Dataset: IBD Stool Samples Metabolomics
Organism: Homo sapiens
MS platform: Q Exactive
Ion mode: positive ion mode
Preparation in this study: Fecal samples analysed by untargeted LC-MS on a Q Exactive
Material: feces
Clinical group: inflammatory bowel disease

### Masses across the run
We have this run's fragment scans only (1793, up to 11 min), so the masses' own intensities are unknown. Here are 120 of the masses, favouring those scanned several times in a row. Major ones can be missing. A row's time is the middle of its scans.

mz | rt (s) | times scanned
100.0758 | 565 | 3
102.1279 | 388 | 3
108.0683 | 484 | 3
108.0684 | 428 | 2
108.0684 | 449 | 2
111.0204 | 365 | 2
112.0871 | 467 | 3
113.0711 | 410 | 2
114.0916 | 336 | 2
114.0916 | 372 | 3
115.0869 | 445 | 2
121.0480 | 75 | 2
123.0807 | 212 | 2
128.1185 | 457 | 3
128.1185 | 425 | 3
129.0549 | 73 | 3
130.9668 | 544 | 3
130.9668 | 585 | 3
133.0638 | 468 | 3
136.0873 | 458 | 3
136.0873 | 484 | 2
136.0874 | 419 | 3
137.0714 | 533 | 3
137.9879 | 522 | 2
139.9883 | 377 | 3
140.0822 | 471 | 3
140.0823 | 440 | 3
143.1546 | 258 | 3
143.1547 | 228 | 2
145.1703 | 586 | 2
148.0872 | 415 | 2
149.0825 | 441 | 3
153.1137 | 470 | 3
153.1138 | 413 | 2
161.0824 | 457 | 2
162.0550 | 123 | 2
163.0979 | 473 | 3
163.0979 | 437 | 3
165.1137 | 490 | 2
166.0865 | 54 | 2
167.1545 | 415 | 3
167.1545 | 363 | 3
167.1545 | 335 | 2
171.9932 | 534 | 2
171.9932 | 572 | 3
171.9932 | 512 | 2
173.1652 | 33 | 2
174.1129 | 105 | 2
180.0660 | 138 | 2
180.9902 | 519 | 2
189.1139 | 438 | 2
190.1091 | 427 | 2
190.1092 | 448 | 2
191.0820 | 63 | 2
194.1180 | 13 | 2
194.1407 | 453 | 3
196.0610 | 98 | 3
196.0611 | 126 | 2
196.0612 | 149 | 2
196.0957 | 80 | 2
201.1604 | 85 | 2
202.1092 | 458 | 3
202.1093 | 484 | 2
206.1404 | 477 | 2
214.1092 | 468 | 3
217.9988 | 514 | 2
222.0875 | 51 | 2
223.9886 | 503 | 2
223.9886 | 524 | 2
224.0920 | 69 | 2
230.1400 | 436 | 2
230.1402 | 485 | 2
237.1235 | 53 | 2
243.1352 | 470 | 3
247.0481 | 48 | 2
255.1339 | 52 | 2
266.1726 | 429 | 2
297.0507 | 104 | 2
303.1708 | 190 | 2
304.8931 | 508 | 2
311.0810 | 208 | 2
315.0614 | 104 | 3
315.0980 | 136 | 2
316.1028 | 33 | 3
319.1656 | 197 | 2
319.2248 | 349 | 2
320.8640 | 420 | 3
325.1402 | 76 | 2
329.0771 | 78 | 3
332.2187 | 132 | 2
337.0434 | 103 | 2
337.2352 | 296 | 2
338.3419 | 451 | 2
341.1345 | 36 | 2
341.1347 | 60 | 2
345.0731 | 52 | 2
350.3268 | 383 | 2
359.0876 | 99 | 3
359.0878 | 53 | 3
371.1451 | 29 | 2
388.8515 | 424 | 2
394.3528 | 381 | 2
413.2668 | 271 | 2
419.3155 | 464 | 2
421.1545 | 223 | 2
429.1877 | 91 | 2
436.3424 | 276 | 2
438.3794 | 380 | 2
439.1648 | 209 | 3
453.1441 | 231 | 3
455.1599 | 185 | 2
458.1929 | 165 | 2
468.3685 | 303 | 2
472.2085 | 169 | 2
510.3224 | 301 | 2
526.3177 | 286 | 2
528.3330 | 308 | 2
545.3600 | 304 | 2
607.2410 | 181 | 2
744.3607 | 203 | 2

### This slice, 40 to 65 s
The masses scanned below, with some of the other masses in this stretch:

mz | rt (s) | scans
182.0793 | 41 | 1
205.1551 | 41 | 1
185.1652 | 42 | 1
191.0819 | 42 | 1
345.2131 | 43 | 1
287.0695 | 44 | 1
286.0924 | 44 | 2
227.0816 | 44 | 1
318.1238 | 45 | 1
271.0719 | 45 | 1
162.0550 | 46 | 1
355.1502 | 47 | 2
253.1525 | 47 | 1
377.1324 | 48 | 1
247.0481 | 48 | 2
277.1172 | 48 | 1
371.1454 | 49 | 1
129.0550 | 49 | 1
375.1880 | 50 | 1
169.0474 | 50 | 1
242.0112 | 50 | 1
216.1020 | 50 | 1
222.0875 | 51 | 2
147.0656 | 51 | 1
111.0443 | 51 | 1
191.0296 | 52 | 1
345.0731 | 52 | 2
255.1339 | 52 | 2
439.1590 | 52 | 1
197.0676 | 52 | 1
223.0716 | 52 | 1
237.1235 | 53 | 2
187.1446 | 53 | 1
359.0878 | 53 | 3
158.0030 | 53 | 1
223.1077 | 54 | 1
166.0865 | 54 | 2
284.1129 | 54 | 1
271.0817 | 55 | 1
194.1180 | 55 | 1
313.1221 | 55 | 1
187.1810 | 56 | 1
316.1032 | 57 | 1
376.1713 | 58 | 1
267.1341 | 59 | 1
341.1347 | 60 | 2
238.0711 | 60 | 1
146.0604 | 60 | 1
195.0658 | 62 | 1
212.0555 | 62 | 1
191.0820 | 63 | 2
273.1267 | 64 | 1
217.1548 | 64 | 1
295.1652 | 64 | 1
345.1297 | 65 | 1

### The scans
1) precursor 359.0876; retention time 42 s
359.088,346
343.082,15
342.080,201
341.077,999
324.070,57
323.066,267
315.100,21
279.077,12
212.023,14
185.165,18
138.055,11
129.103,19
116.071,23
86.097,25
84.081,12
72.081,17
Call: Neutral losses: H2O to 341.077, 2 H2O to 323.066. Formula candidates: C17H15N2O7+ 0.82. Top candidate: [M+H]+ of C17H14N2O7.

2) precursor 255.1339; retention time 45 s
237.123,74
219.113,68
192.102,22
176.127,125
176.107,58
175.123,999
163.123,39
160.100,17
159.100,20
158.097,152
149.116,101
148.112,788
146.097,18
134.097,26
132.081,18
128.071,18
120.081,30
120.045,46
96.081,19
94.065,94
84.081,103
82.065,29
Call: Tentatively pyrraline, NC(CCCCn1c(C=O)ccc1CO)C(=O)O (C12H18N2O4, [M+H]+). (p = 0.69).
Ranked candidates for C12H18N2O4 [M+H]+:
pyrraline, NC(CCCCn1c(C=O)ccc1CO)C(=O)O, p=0.69
NC(CCCCc1cc(CO)[nH]c1C=O)C(=O)O, p=0.04
something else, p=0.27

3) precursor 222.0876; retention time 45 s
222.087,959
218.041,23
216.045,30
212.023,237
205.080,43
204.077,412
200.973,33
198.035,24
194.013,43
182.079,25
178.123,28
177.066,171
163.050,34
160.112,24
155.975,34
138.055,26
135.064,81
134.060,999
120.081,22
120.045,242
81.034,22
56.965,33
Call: Ion formula C10H12N3O3+; adduct and structure open. (p = 0.94).
Ranked candidates for C10H11N3O3 [M+H]+:
phorbatopsin B, NC1=NC(=O)C(C(O)c2ccc(O)cc2)N1, p=0.16
CN1C(=Cc2ccc(CO)o2)C(=O)N=C1N (in silico), p=0.03
something else, p=0.81

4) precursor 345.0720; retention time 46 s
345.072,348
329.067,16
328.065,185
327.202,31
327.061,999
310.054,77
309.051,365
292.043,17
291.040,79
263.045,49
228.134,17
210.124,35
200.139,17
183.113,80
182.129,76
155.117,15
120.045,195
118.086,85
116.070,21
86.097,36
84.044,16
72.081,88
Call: Neutral losses: H2O to 327.061, 2 H2O to 309.051. Fragments with one fitting formula: 118.086 C5H12NO2+, 72.081 C4H10N+.

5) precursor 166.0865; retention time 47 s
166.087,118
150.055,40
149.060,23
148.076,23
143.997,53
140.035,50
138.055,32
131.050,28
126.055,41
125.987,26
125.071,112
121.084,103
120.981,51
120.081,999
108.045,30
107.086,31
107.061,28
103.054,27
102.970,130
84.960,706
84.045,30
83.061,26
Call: Neutral losses: CH2O2 to 120.081. [M+H]+ of C9H11NO2; a weak lead is Phenylalanine, NC(Cc1ccccc1)C(=O)O or something close to it.

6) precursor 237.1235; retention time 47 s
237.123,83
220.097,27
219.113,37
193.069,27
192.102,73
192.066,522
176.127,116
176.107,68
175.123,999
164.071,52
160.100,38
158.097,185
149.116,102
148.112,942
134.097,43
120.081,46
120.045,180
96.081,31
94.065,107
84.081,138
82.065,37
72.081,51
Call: Fragments: 175.123 C11H15N2+, 148.112 C10H14N+. Ion formula C12H17N2O3+; adduct and structure open. (p = 0.98).
Ranked candidates for C12H18N2O4 [M+H-H2O]+:
pyrraline, NC(CCCCn1c(C=O)ccc1CO)C(=O)O, p=0.15
something else, p=0.85

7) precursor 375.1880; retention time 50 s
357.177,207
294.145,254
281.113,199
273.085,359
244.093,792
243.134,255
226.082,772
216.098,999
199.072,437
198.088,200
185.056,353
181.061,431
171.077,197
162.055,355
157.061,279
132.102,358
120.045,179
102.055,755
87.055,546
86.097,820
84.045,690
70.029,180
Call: Neutral losses: H2O to 357.177. Fragments: 216.098 C8H14N3O4+, 86.097 C5H12N+. [M+H]+ of C15H26N4O7; a weak lead is Asn-Glu-Ile, CCC(C)C(NC(=O)C(CCC(=O)O)NC(=O)C(N)CC(N)=O)C(=O)O or something close to it. (p = 0.52).
Ranked candidates for C15H26N4O7 [M+H]+:
Asn-Glu-Ile, CCC(C)C(NC(=O)C(CCC(=O)O)NC(=O)C(N)CC(N)=O)C(=O)O, p=0.34
Asn-Glu-Leu, CC(C)CC(NC(=O)C(CCC(=O)O)NC(=O)C(N)CC(N)=O)C(=O)O, p=0.03
something else, p=0.63

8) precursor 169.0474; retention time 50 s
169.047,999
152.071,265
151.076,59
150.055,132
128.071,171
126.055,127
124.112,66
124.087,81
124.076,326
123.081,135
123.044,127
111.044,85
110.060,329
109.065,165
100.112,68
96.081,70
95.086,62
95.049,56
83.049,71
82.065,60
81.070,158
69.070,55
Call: Fragments with one fitting formula: 83.049 C5H7O+, 69.070 C5H9+.

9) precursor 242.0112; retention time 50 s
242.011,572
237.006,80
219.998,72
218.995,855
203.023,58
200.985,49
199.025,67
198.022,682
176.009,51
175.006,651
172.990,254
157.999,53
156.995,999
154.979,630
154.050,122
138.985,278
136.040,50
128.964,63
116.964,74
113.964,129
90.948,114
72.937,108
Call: Likely iron adduct ion: FeC8H12NO4+. (p = 0.91)

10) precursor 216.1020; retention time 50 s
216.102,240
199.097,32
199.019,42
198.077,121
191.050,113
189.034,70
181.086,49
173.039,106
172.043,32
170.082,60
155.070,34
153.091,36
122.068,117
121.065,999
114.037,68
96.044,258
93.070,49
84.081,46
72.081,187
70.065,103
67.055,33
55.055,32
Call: Ion formula C13H14NO2+; adduct and structure open. (p = 1.00)

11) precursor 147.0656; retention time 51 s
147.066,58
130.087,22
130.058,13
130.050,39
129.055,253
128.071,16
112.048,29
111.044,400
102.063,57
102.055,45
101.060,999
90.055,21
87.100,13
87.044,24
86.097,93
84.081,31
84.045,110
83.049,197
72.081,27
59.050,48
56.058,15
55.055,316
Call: [M+H]+ of adipic acid (C6H10O4); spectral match. O=C(O)CCCCC(=O)O

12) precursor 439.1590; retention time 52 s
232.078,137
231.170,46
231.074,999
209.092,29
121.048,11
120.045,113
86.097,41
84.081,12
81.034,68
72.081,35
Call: Best ion formula, uncertain: C20H24N4NaO6+. Another ion of the same compound would help confirm this. (p = 0.54)

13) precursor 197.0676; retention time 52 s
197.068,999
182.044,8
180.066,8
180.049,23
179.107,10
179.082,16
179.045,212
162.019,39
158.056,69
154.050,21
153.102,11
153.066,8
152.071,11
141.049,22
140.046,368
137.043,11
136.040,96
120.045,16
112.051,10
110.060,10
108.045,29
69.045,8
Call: Fragments: 158.056 C5H8N3O3+, 140.046 C5H6N3O2+. Tentatively 1,7-dimethyluric acid, Cn1c(=O)[nH]c2[nH]c(=O)n(C)c2c1=O (C7H8N4O3, [M+H]+). (p = 0.58). Likely class: Imidazopyrimidines.
Ranked candidates for C7H8N4O3 [M+H]+:
1,7-dimethyluric acid, Cn1c(=O)[nH]c2[nH]c(=O)n(C)c2c1=O, p=0.58
1,9-dimethyluric acid, Cn1c(=O)[nH]c2c([nH]c(=O)n2C)c1=O, p=0.04
1,3-dimethyluric acid, Cn1c(=O)c2[nH]c(=O)[nH]c2n(C)c1=O, p=0.04
something else, p=0.34

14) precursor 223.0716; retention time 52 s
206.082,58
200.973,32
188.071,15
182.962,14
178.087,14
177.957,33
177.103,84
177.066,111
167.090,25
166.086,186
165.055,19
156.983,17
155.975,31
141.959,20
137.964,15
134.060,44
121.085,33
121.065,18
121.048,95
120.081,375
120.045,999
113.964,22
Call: Neutral losses: CH2O2 to 177.066. Assigned ions: 177.066 C9H9N2O2+, 134.060 C8H8NO+, 120.081 C8H10N+, 120.045 C7H6NO+. Likely formula C10H10N2O4 ([M+H]+, ion C10H11N2O4+). (p = 0.79)

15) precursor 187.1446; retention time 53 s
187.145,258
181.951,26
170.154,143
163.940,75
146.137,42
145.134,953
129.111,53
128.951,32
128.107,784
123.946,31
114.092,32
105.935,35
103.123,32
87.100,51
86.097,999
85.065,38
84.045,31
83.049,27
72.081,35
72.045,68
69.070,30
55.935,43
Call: Neutral formula C9H18N2O2 ([M+H]+); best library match N-(5-acetamidopentyl)acetamide, SMILES CC(=O)NCCCCCNC(C)=O. Stereochemistry is not determined.

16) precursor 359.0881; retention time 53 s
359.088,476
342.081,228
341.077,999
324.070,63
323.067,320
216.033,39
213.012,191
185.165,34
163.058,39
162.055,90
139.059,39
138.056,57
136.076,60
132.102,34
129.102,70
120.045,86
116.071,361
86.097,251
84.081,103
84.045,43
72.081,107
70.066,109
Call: Neutral losses: H2O to 341.077, 2 H2O to 323.067. Formula candidates: C17H15N2O7+ 0.88. Top candidate: [M+H]+ of C17H14N2O7. Assuming C17H15N2O7+: assigned ions: 341.077 C17H13N2O6+, 323.067 C17H11N2O5+, 162.055 C9H8NO2+, 136.076 C8H10NO+, 120.045 C7H6NO+, 70.066 C4H8N+.

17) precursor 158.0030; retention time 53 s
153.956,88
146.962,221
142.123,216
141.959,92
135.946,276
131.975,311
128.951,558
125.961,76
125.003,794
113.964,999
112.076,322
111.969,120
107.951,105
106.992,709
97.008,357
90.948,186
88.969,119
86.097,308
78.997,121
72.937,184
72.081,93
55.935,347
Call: Likely inorganic or metal-containing ion. (p = 0.80)

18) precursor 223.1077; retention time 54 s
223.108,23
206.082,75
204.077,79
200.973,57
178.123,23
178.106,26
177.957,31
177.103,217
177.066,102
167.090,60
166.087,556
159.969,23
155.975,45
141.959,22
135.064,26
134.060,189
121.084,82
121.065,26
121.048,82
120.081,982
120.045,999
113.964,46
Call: Neutral losses: CH2O2 to 177.103, C2H6O to 177.066. Fragment formulas: 166.087 C9H12NO2+, 120.081 C8H10N+, 120.045 C7H6NO+. Likely Glycyl-phenylalanine, NCC(=O)NC(Cc1ccccc1)C(=O)O or a close isomer (C11H14N2O3, [M+H]+). (p = 0.83)

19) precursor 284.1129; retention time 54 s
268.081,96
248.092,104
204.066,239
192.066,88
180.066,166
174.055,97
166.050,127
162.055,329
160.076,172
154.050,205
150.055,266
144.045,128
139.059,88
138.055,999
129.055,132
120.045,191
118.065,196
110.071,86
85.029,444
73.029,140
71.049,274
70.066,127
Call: Neutral losses: 2 H2O to 248.092, C6H10O4 to 138.055. Tentatively CC1OC(Nc2ccc(C(=O)O)cc2)C(O)C(O)C1O (C13H17NO6, [M+H]+). (p = 0.67).
Ranked candidates for C13H17NO6 [M+H]+:
CC1OC(Nc2ccc(C(=O)O)cc2)C(O)C(O)C1O, p=0.67
1-O-(2-aminobenzoyl)-rhamnoside, CC1OC(OC(=O)c2ccccc2N)C(O)C(O)C1O, p=0.11
2-[(3,4,5-trihydroxy-6-methyloxan-2-yl)amino]benzoic acid, CC1OC(Nc2ccccc2C(=O)O)C(O)C(O)C1O, p=0.05
something else, p=0.17

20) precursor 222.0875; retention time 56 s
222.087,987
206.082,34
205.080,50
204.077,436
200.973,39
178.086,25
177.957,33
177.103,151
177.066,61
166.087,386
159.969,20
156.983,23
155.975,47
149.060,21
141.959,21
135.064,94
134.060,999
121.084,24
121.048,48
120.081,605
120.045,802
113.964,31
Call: Best ion formula, uncertain: C10H12N3O3+. (p = 0.57)

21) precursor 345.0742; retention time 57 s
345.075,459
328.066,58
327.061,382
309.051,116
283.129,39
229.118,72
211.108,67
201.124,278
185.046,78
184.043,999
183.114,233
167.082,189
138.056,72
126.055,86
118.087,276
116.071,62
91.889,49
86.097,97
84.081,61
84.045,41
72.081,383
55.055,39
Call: Fragments with one fitting formula: 167.082 C8H11N2O2+, 126.055 C6H8NO2+, 118.087 C5H12NO2+, 86.097 C5H12N+, 72.081 C4H10N+. Formula candidates: C11H18N2NaO7S+ 0.15.

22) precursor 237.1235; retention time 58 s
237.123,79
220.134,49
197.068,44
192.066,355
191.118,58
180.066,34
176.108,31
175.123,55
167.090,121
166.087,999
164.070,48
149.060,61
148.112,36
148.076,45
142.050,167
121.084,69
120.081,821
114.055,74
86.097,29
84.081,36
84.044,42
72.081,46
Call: Fragment formulas: 192.066 C10H10NO3+, 166.087 C9H12NO2+, 142.050 C6H8NO3+, 120.081 C8H10N+. Ion formula C12H17N2O3+; adduct and structure open. (p = 1.00).
Ranked candidates for C12H16N2O3 [M+H]+:
Ala-phe, CC(N)C(=O)NC(Cc1ccccc1)C(=O)O, p=0.29
2-(ethylcarbamoylamino)-3-phenylpropanoic acid, CCNC(=O)NC(Cc1ccccc1)C(=O)O, p=0.08
beta-Ala-Phe, NCCC(=O)NC(Cc1ccccc1)C(=O)O, p=0.03
something else, p=0.60

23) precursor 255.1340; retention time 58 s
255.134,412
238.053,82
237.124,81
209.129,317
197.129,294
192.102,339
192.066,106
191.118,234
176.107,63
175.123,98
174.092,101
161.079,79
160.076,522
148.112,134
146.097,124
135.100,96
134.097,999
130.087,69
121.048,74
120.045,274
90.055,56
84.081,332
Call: Peaks explained: 192.102 C11H14NO2+, 160.076 C10H10NO+, 134.097 C9H12N+. Ion formula C12H19N2O4+; adduct and structure open. (p = 0.99)

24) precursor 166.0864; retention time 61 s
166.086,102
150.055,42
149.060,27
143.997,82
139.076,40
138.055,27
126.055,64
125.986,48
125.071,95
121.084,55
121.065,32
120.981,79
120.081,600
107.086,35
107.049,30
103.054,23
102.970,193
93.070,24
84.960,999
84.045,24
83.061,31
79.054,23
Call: Neutral losses: CH2O2 to 120.081. Assigned product ions: 150.055 C8H8NO2+, 139.076 C8H11O2+, 126.055 C6H8NO2+, 120.081 C8H10N+. Ion formula C9H12NO2+; adduct and structure open. May be an in-source fragment. Some main peaks are unassigned, so the spectrum may be mixed.

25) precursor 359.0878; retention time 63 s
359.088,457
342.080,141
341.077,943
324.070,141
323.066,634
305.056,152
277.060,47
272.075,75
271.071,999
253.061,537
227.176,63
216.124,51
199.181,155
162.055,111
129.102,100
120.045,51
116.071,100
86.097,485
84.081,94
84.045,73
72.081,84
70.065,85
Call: Neutral losses: H2O to 341.077, 2 H2O to 323.066, 3 H2O to 305.056. Best ion formula, uncertain: C17H15N2O7+. (p = 0.53)

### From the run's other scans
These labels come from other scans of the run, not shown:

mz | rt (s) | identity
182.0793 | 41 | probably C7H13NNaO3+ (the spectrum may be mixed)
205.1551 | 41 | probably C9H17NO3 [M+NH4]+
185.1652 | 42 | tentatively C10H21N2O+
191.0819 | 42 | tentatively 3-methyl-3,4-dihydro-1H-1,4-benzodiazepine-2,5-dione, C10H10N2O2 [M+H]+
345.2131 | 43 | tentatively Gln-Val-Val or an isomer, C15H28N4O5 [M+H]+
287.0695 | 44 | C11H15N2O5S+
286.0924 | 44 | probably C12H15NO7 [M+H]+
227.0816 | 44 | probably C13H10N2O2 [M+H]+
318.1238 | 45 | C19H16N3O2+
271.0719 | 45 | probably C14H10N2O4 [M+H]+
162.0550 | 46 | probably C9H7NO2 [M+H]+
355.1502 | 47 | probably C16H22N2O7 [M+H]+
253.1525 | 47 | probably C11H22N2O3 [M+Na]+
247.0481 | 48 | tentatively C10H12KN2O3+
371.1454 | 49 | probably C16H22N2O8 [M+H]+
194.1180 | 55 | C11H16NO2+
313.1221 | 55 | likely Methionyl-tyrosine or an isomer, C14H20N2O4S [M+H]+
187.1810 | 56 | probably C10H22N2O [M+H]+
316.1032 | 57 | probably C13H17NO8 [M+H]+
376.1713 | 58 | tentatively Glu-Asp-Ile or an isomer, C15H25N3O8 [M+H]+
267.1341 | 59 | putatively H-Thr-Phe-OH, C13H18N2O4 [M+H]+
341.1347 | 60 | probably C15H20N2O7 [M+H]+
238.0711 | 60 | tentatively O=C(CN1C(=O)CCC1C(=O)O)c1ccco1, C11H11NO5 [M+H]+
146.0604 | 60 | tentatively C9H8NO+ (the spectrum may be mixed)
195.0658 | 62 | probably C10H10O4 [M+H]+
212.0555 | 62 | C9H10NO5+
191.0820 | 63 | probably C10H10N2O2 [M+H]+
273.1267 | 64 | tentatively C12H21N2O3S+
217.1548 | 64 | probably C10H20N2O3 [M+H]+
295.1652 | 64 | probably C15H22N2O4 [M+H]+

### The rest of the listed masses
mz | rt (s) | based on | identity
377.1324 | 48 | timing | probably [M+Na]+ of the molecule that gives 355.1502 (C16H22N2O7)
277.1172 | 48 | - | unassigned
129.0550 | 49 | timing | probably [M+H-H2O]+ of the molecule that gives 147.0656 (putatively adipic acid)
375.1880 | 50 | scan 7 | tentatively Asn-Glu-Ile or an isomer, C15H26N4O7 [M+H]+
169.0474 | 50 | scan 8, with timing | probably [M+Na]+ of the molecule that gives 147.0656 (putatively adipic acid)
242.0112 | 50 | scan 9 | probably an iron adduct ion
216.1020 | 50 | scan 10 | C13H14NO2+
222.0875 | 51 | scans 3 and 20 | C10H12N3O3+
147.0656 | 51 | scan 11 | putatively adipic acid, C6H10O4 [M+H]+
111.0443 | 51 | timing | probably [M+H-2H2O]+ of the molecule that gives 147.0656 (putatively adipic acid)
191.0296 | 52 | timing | probably [M+2Na-H]+ of the molecule that gives 147.0656 (putatively adipic acid)
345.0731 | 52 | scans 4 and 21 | unassigned
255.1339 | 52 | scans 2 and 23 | tentatively pyrraline, C12H18N2O4 [M+H]+
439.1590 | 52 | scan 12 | tentatively C20H24N4NaO6+
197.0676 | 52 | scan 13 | tentatively 1,7-dimethyluric acid, C7H8N4O3 [M+H]+
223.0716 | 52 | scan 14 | probably C10H10N2O4 [M+H]+
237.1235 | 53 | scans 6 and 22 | C12H17N2O3+
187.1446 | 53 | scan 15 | putatively N-(5-acetamidopentyl)acetamide, C9H18N2O2 [M+H]+
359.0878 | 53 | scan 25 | tentatively C17H15N2O7+
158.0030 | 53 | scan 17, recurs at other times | probably an inorganic or metal-containing ion (perhaps background, or a peak's tail)
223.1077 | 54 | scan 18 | likely Glycyl-phenylalanine or an isomer, C11H14N2O3 [M+H]+
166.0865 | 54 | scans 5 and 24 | tentatively Phenylalanine or an isomer, C9H11NO2 [M+H]+
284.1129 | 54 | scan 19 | tentatively CC1OC(Nc2ccc(C(=O)O)cc2)C(O)C(O)C1O, C13H17NO6 [M+H]+
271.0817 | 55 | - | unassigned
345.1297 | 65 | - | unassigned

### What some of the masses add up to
- At 47 s, 2 masses probably come from one molecule, C16H22N2O7: 355.1502 [M+H]+ and 377.1324 [M+Na]+.
- At 51 s, 5 masses probably come from one molecule, putatively adipic acid (C6H10O4): 147.0656 [M+H]+, 169.0474 [M+Na]+, 129.0550 [M+H-H2O]+, 111.0443 [M+H-2H2O]+ and 191.0296 [M+2Na-H]+.